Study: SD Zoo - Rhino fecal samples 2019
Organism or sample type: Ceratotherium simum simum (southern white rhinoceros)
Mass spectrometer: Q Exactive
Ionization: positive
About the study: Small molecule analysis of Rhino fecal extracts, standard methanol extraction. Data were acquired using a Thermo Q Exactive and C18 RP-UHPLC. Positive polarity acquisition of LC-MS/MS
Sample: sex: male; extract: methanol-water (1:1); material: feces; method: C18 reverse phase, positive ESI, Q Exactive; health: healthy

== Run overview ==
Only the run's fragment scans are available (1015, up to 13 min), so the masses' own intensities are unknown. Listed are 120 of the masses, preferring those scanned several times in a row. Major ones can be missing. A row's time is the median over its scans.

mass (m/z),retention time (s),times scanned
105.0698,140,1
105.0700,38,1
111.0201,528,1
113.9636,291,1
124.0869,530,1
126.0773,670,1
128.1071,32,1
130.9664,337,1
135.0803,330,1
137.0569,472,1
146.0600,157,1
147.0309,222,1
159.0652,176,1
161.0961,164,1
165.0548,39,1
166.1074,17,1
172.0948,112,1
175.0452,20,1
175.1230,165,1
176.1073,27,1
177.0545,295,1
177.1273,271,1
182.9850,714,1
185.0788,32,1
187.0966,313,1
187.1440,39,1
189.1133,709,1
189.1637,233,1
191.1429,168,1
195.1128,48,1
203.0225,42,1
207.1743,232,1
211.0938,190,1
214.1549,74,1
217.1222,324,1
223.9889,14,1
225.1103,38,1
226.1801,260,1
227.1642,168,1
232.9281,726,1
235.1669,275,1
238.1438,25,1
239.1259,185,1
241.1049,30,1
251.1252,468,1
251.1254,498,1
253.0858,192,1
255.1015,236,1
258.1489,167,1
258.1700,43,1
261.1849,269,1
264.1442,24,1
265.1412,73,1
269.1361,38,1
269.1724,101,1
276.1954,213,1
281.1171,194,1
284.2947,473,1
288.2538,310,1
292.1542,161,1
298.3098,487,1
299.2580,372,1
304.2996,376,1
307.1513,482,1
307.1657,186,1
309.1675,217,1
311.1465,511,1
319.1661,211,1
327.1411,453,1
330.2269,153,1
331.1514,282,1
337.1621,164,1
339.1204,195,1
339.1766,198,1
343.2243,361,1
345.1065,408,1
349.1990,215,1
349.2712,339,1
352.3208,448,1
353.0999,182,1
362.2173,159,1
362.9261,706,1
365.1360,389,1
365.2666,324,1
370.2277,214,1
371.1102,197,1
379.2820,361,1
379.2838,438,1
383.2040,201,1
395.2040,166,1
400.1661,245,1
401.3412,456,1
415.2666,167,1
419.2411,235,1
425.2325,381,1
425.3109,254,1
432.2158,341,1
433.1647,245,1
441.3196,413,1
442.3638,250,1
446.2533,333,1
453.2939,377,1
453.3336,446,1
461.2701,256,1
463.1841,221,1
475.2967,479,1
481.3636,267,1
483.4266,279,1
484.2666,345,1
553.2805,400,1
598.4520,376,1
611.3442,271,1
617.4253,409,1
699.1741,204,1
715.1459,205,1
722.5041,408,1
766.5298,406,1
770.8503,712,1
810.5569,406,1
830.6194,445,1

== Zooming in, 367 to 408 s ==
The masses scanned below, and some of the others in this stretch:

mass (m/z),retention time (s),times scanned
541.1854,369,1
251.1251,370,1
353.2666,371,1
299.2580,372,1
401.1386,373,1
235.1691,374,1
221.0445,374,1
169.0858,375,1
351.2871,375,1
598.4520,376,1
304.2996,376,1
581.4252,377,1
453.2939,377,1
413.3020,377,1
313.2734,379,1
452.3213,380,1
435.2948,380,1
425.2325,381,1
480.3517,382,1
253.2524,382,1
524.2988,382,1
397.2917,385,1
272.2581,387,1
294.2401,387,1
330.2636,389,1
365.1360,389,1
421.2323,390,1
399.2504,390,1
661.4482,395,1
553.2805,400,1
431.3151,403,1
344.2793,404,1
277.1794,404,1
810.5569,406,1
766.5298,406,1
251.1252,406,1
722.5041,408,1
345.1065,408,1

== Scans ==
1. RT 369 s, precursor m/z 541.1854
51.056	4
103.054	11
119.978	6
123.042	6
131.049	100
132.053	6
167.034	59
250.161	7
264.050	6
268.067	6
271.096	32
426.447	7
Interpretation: Ion formula C32H29O8+; adduct and structure open. Estimated probability 0.95.
Fragment ions:
271.096 C16H15O4+
167.034 C8H7O4+
131.049 C9H7O+
103.054 C8H7+
Candidates for C16H14O4 [2M+H]+, with the chance of each:
5-hydroxy-7-methoxy-2-phenyl-2,3-dihydrochromen-4-one, COc1cc(O)c2c(c1)OC(c1ccccc1)CC2=O, p=16%
Alpinetin, COc1cc(O)cc2c1C(=O)CC(c1ccccc1)O2, p=13%
1-(2,4-dihydroxy-5-methoxyphenyl)-3-phenylprop-2-en-1-one, COc1cc(C(=O)C=Cc2ccccc2)c(O)cc1O, p=4%
other, p=67%

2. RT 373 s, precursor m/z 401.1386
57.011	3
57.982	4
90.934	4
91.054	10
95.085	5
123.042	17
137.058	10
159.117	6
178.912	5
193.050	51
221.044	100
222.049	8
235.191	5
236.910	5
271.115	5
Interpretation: Low-mass fragments fit 159.117 C12H15+, 95.085 C7H11+, 91.054 C7H7+.

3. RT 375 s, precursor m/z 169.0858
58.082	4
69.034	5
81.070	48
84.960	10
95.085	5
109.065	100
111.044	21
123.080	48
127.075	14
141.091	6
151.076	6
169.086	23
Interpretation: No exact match. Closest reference: Vanylglycol, COc1cc(C(O)CO)ccc1O ([M+H-H2O]+ 167.0703), shifted by +2.0157 (+H2). Ion formula C9H13O3+. The link is tentative.
Fragment ions:
169.086 C9H13O3+ (precursor)
151.076 C9H11O2+ (loss of H2O)
127.075 C7H11O2+ (loss of C2H2O)
123.080 C8H11O+ (loss of CH2O2)
111.044 C6H7O2+ (loss of C3H6O)
109.065 C7H9O+ (loss of C2H4O2)
81.070 C6H9+ (loss of C3H4O3)

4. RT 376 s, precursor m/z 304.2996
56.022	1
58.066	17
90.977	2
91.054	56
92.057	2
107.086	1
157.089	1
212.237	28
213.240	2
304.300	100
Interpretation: Ion formula C21H38N+; adduct and structure open. Estimated probability 1.00. Class: Benzene and substituted derivatives.
Fragment ions:
304.300 C21H38N+ (precursor)
212.237 C14H30N+ (loss of C7H8)
91.054 C7H7+
58.066 C3H8N+

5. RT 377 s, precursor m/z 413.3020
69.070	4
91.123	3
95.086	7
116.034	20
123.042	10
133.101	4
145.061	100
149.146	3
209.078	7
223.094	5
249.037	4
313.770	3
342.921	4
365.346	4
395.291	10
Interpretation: C22H41N2O5+; most likely C22H40N2O5 as [M+H]+. No structure assigned. Estimated probability 0.77.
Fragment ions:
395.291 C22H39N2O4+ (loss of H2O)
145.061 C5H9N2O3+
116.034 C4H6NO3+
95.086 C7H11+
69.070 C5H9+

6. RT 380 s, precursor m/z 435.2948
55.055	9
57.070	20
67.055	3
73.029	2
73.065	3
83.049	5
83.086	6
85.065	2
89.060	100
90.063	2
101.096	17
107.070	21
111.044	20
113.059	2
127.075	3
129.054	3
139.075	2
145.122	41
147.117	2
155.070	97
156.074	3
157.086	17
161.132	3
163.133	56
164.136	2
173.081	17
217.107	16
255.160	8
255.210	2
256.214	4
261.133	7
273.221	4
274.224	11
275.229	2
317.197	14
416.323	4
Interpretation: Putatively Bis[2-(2-butoxyethoxy)ethyl] hexandioate (C22H42O8, [M+H]+): O(CCOCCCC)CCOC(=O)CCCCC(=O)OCCOCCOCCCC Regioisomers cannot be ruled out by MS2.
Fragment ions:
261.133 C12H21O6+ (loss of C10H22O2)
217.107 C10H17O5+
173.081 C8H13O4+
163.133 C8H19O3+ (piece *OCCOCCOCCCC)
157.086 C8H13O3+
155.070 C8H11O3+
145.122 C8H17O2+ (piece *CCOCCOCCCC)
139.075 C8H11O2+
129.054 C6H9O3+
127.075 C7H11O2+
113.059 C6H9O2+
111.044 C6H7O2+
107.070 C4H11O3+
101.096 C6H13O+ (piece *CCOCCCC)
89.060 C4H9O2+
85.065 C5H9O+
83.086 C6H11+
83.049 C5H7O+
73.065 C4H9O+ (piece *OCCCC)
73.029 C3H5O2+
67.055 C5H7+
57.070 C4H9+ (piece *CCCC)
55.055 C4H7+

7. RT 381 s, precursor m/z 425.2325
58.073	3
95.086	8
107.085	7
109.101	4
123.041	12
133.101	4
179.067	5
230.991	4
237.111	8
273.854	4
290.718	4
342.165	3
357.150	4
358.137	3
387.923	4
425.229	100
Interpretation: Low-mass fragments fit 133.101 C10H13+, 109.101 C8H13+, 107.085 C8H11+, 95.086 C7H11+.

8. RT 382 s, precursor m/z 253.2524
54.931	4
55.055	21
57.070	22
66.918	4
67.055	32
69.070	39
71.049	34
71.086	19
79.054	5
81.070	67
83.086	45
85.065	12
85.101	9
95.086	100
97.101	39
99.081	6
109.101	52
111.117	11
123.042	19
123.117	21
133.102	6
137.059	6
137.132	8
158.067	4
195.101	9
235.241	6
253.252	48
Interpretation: Ion formula C17H33O+; adduct and structure open. Estimated probability 1.00.
Fragment ions:
253.252 C17H33O+ (precursor)
235.241 C17H31+ (loss of H2O)
137.132 C10H17+ (loss of C7H16O)
123.117 C9H15+ (loss of C8H18O)
111.117 C8H15+ (loss of C9H18O)
109.101 C8H13+ (loss of C9H20O)
99.081 C6H11O+ (loss of C11H22)
97.101 C7H13+ (loss of C10H20O)
95.086 C7H11+ (loss of C10H22O)
85.101 C6H13+ (loss of C11H20O)
85.065 C5H9O+ (loss of C12H24)
83.086 C6H11+ (loss of C11H22O)
81.070 C6H9+ (loss of C11H24O)
79.054 C6H7+
71.086 C5H11+ (loss of C12H22O)
71.049 C4H7O+ (loss of C13H26)
69.070 C5H9+ (loss of C12H24O)
67.055 C5H7+ (loss of C12H26O)
57.070 C4H9+ (loss of C13H24O)
55.055 C4H7+ (loss of C13H26O)

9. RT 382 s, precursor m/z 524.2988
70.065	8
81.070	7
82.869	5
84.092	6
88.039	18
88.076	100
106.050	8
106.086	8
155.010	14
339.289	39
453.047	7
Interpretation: Tentatively the lipid LPS 18:1 (C24H46NO9P, [M+H]+). Estimated probability 0.57.
Fragment ions:
339.289 C21H39O3+ (loss of C3H8NO6P)
155.010 C3H8O5P+
106.086 C4H12NO2+
106.050 C3H8NO3+
88.076 C4H10NO+
88.039 C3H6NO2+
81.070 C6H9+
70.065 C4H8N+

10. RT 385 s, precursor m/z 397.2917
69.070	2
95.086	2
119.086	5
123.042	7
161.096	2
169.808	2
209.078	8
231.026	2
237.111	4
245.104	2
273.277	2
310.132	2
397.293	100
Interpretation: Low-mass fragments fit 119.086 C9H11+, 95.086 C7H11+.

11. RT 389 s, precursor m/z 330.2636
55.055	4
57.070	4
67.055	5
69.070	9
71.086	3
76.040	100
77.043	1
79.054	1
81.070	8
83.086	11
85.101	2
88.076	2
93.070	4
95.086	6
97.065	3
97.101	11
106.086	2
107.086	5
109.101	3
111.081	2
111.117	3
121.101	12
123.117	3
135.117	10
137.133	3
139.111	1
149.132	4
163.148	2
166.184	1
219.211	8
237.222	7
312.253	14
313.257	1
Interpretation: Level 2: 3-hydroxyhexadecanoyl glycine | C18H35NO4 | [M+H]+ | CCCCCCCCCCCCCC(O)CC(=O)NCC(=O)O Chain, branch and double-bond positions are not determined.
Fragment ions:
312.253 C18H34NO3+ (loss of H2O)
237.222 C16H29O+ (loss of C2H7NO3)
219.211 C16H27+
163.148 C12H19+
149.132 C11H17+
137.133 C10H17+ (loss of C8H19NO4)
135.117 C10H15+
123.117 C9H15+
121.101 C9H13+
111.117 C8H15+
111.081 C7H11O+
109.101 C8H13+
107.086 C8H11+
97.101 C7H13+
97.065 C6H9O+
95.086 C7H11+
93.070 C7H9+
85.101 C6H13+
83.086 C6H11+
81.070 C6H9+
79.054 C6H7+
76.040 C2H6NO2+
71.086 C5H11+
69.070 C5H9+
67.055 C5H7+
57.070 C4H9+
55.055 C4H7+

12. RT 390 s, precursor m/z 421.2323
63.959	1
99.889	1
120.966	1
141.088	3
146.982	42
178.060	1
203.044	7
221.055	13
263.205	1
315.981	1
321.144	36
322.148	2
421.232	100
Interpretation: C18H39NaO7P+; most likely C18H39O7P as [M+Na]+. No structure assigned. Estimated probability 1.00.
Fragment ions:
421.232 C18H39NaO7P+ (precursor)
321.144 C12H27NaO6P+ (loss of C6H12O)
221.055 C6H15NaO5P+
203.044 C6H13NaO4P+
146.982 C2H5NaO4P+
141.088 C6H14NaO2+
Candidates for C18H39O7P [M+Na]+, with the chance of each:
Tri(butoxyethyl)phosphate, CCCCOCCOP(=O)(OCCOCCCC)OCCOCCCC, p=17%
other, p=83%

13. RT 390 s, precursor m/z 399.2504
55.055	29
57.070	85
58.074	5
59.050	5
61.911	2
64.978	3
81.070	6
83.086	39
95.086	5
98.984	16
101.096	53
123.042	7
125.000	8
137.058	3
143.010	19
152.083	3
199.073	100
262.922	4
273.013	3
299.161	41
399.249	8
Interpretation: Comes out with scan 12, and the two masses fit one molecule, C18H39O7P, as [M+Na]+ there and [M+H]+ here. [M+H]+ of C18H39O7P: Tri(butoxyethyl)phosphate, CCCCOCCOP(=O)(OCCOCCCC)OCCOCCCC. Estimated probability 0.97.
Fragment ions:
399.249 C18H40O7P+ (precursor)
299.161 C12H28O6P+ (piece *OP(=O)(OCCOCCCC)OCCOCCCC)
199.073 C6H16O5P+
143.010 C2H8O5P+
125.000 C2H6O4P+
101.096 C6H13O+ (piece *CCOCCCC)
98.984 H4O4P+
95.086 C7H11+
83.086 C6H11+
81.070 C6H9+
59.050 C3H7O+
57.070 C4H9+ (piece *CCCC)
55.055 C4H7+
Candidates for C18H39O7P [M+H]+, with the chance of each:
Tri(butoxyethyl)phosphate, CCCCOCCOP(=O)(OCCOCCCC)OCCOCCCC, p=97%
other, p=3%

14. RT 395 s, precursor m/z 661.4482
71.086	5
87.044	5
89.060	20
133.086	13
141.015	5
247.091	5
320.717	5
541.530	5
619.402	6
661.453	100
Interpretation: C33H66NaO11+; most likely C33H66O11 as [M+Na]+. No structure assigned. Another ion of the same compound would help confirm this. Estimated probability 0.85.
Fragment ions:
661.453 C33H66NaO11+ (precursor)
619.402 C30H60NaO11+ (loss of C3H6)
133.086 C6H13O3+
89.060 C4H9O2+
87.044 C4H7O2+
71.086 C5H11+

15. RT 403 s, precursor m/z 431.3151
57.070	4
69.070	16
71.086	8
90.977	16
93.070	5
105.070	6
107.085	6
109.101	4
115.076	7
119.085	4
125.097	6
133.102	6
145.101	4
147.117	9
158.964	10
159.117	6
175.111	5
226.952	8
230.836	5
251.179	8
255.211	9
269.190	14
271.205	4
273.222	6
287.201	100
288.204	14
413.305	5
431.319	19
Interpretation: Ion formula C27H43O4+; adduct and structure open. Estimated probability 1.00.
Fragment ions:
431.319 C27H43O4+ (precursor)
413.305 C27H41O3+ (loss of H2O)
287.201 C19H27O2+ (loss of C8H16O2)
273.222 C19H29O+ (loss of C8H14O3)
269.190 C19H25O+ (loss of C8H18O3)
255.211 C19H27+ (loss of C8H16O4)
175.111 C12H15O+
159.117 C12H15+
147.117 C11H15+
133.102 C10H13+
125.097 C8H13O+
119.085 C9H11+
115.076 C6H11O2+
107.085 C8H11+
105.070 C8H9+
93.070 C7H9+
71.086 C5H11+
69.070 C5H9+

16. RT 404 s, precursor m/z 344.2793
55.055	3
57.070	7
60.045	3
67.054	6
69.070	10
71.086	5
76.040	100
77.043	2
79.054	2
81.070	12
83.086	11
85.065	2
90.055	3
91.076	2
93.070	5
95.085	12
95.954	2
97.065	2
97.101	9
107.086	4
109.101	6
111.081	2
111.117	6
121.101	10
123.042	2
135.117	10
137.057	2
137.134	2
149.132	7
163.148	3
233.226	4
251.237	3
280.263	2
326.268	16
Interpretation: Ion formula C19H38NO4+; adduct and structure open. Estimated probability 1.00. Class: Carboxylic acids and derivatives.
Fragment ions:
233.226 C17H29+
149.132 C11H17+
135.117 C10H15+
121.101 C9H13+
111.117 C8H15+
109.101 C8H13+
107.086 C8H11+
97.101 C7H13+
95.085 C7H11+
93.070 C7H9+
83.086 C6H11+
81.070 C6H9+
76.040 C2H6NO2+
71.086 C5H11+
69.070 C5H9+
67.054 C5H7+
57.070 C4H9+

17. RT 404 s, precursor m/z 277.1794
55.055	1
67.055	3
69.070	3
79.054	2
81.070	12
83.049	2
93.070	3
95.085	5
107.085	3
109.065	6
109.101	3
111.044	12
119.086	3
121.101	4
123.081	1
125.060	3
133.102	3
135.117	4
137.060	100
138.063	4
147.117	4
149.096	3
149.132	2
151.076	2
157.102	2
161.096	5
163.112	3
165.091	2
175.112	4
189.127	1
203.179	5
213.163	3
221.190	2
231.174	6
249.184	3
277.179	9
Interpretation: Ion formula C17H25O3+; adduct and structure open. Estimated probability 1.00.
Fragment ions:
277.179 C17H25O3+ (precursor)
231.174 C16H23O+ (loss of CH2O2)
203.179 C15H23+ (loss of C2H2O3)
175.112 C12H15O+ (loss of C5H10O2)
161.096 C11H13O+ (loss of C6H12O2)
147.117 C11H15+ (loss of C6H10O3)
137.060 C8H9O2+ (loss of C9H16O)
121.101 C9H13+ (loss of C8H12O3)
111.044 C6H7O2+ (loss of C11H18O)
109.065 C7H9O+ (loss of C10H16O2)
95.085 C7H11+ (loss of C10H14O3)
81.070 C6H9+ (loss of C11H16O3)

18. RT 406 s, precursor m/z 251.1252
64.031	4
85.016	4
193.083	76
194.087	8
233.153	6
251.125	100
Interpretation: Ion formula C12H20NaO4+; adduct and structure open. Estimated probability 0.92.
Fragment ions:
251.125 C12H20NaO4+ (precursor)
193.083 C9H14NaO3+ (loss of C3H6O)

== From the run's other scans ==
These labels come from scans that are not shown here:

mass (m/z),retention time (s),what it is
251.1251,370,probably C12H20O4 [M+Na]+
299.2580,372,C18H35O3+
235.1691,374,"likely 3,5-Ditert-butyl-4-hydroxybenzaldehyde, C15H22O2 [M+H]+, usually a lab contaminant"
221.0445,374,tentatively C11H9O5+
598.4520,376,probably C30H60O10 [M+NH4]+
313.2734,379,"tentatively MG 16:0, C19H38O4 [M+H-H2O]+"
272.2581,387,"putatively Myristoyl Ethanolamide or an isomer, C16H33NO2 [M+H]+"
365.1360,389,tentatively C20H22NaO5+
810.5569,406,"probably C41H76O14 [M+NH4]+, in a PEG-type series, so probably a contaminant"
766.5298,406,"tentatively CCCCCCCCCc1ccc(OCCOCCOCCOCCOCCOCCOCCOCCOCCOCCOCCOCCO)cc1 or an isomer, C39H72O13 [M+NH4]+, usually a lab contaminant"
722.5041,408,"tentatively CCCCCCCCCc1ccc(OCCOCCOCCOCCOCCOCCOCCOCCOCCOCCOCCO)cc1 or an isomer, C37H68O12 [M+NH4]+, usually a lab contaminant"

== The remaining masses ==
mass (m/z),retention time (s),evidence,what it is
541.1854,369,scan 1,C32H29O8+
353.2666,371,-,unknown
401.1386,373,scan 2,unknown
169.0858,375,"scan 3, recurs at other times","C9H13O3+ (perhaps background, or a peak's tail)"
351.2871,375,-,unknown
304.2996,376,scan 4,C21H38N+
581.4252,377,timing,probably [M+H]+ of the molecule that gives 598.4520 (C30H60O10)
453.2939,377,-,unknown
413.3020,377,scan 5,probably C22H40N2O5 [M+H]+
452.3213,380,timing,"probably [M+NH4]+ of the molecule that gives 435.2948 (putatively Bis[2-(2-butoxyethoxy)ethyl] hexandioate), usually a lab contaminant"
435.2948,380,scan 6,"putatively Bis[2-(2-butoxyethoxy)ethyl] hexandioate, C22H42O8 [M+H]+, usually a lab contaminant"
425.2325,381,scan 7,unknown
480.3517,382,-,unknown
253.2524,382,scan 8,C17H33O+
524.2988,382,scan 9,"tentatively LPS 18:1, C24H46NO9P [M+H]+"
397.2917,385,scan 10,unknown
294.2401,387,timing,probably [M+Na]+ of the molecule that gives 272.2581 (putatively Myristoyl Ethanolamide or an isomer)
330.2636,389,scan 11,"putatively 3-hydroxyhexadecanoyl glycine or an isomer, C18H35NO4 [M+H]+"
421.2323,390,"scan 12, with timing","probably [M+Na]+ of the molecule that gives 399.2504 (Tri(butoxyethyl)phosphate), usually a lab contaminant"
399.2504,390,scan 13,"Tri(butoxyethyl)phosphate, C18H39O7P [M+H]+, usually a lab contaminant"
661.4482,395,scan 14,probably C33H66O11 [M+Na]+
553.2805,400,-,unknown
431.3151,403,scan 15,C27H43O4+
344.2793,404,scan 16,C19H38NO4+
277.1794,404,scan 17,C17H25O3+
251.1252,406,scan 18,C12H20NaO4+
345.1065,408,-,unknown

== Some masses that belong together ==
- At 376 s, 2 masses probably come from one molecule, C30H60O10: 598.4520 [M+NH4]+ and 581.4252 [M+H]+.
- At 380 s, 2 masses probably come from one molecule, putatively Bis[2-(2-butoxyethoxy)ethyl] hexandioate (C22H42O8), usually a lab contaminant: 435.2948 [M+H]+ and 452.3213 [M+NH4]+.
- At 387 s, 2 masses probably come from one molecule, putatively Myristoyl Ethanolamide or an isomer (C16H33NO2): 272.2581 [M+H]+ and 294.2401 [M+Na]+.
- At 390 s, 2 masses probably come from one molecule, Tri(butoxyethyl)phosphate (C18H39O7P), usually a lab contaminant: 399.2504 [M+H]+ and 421.2323 [M+Na]+.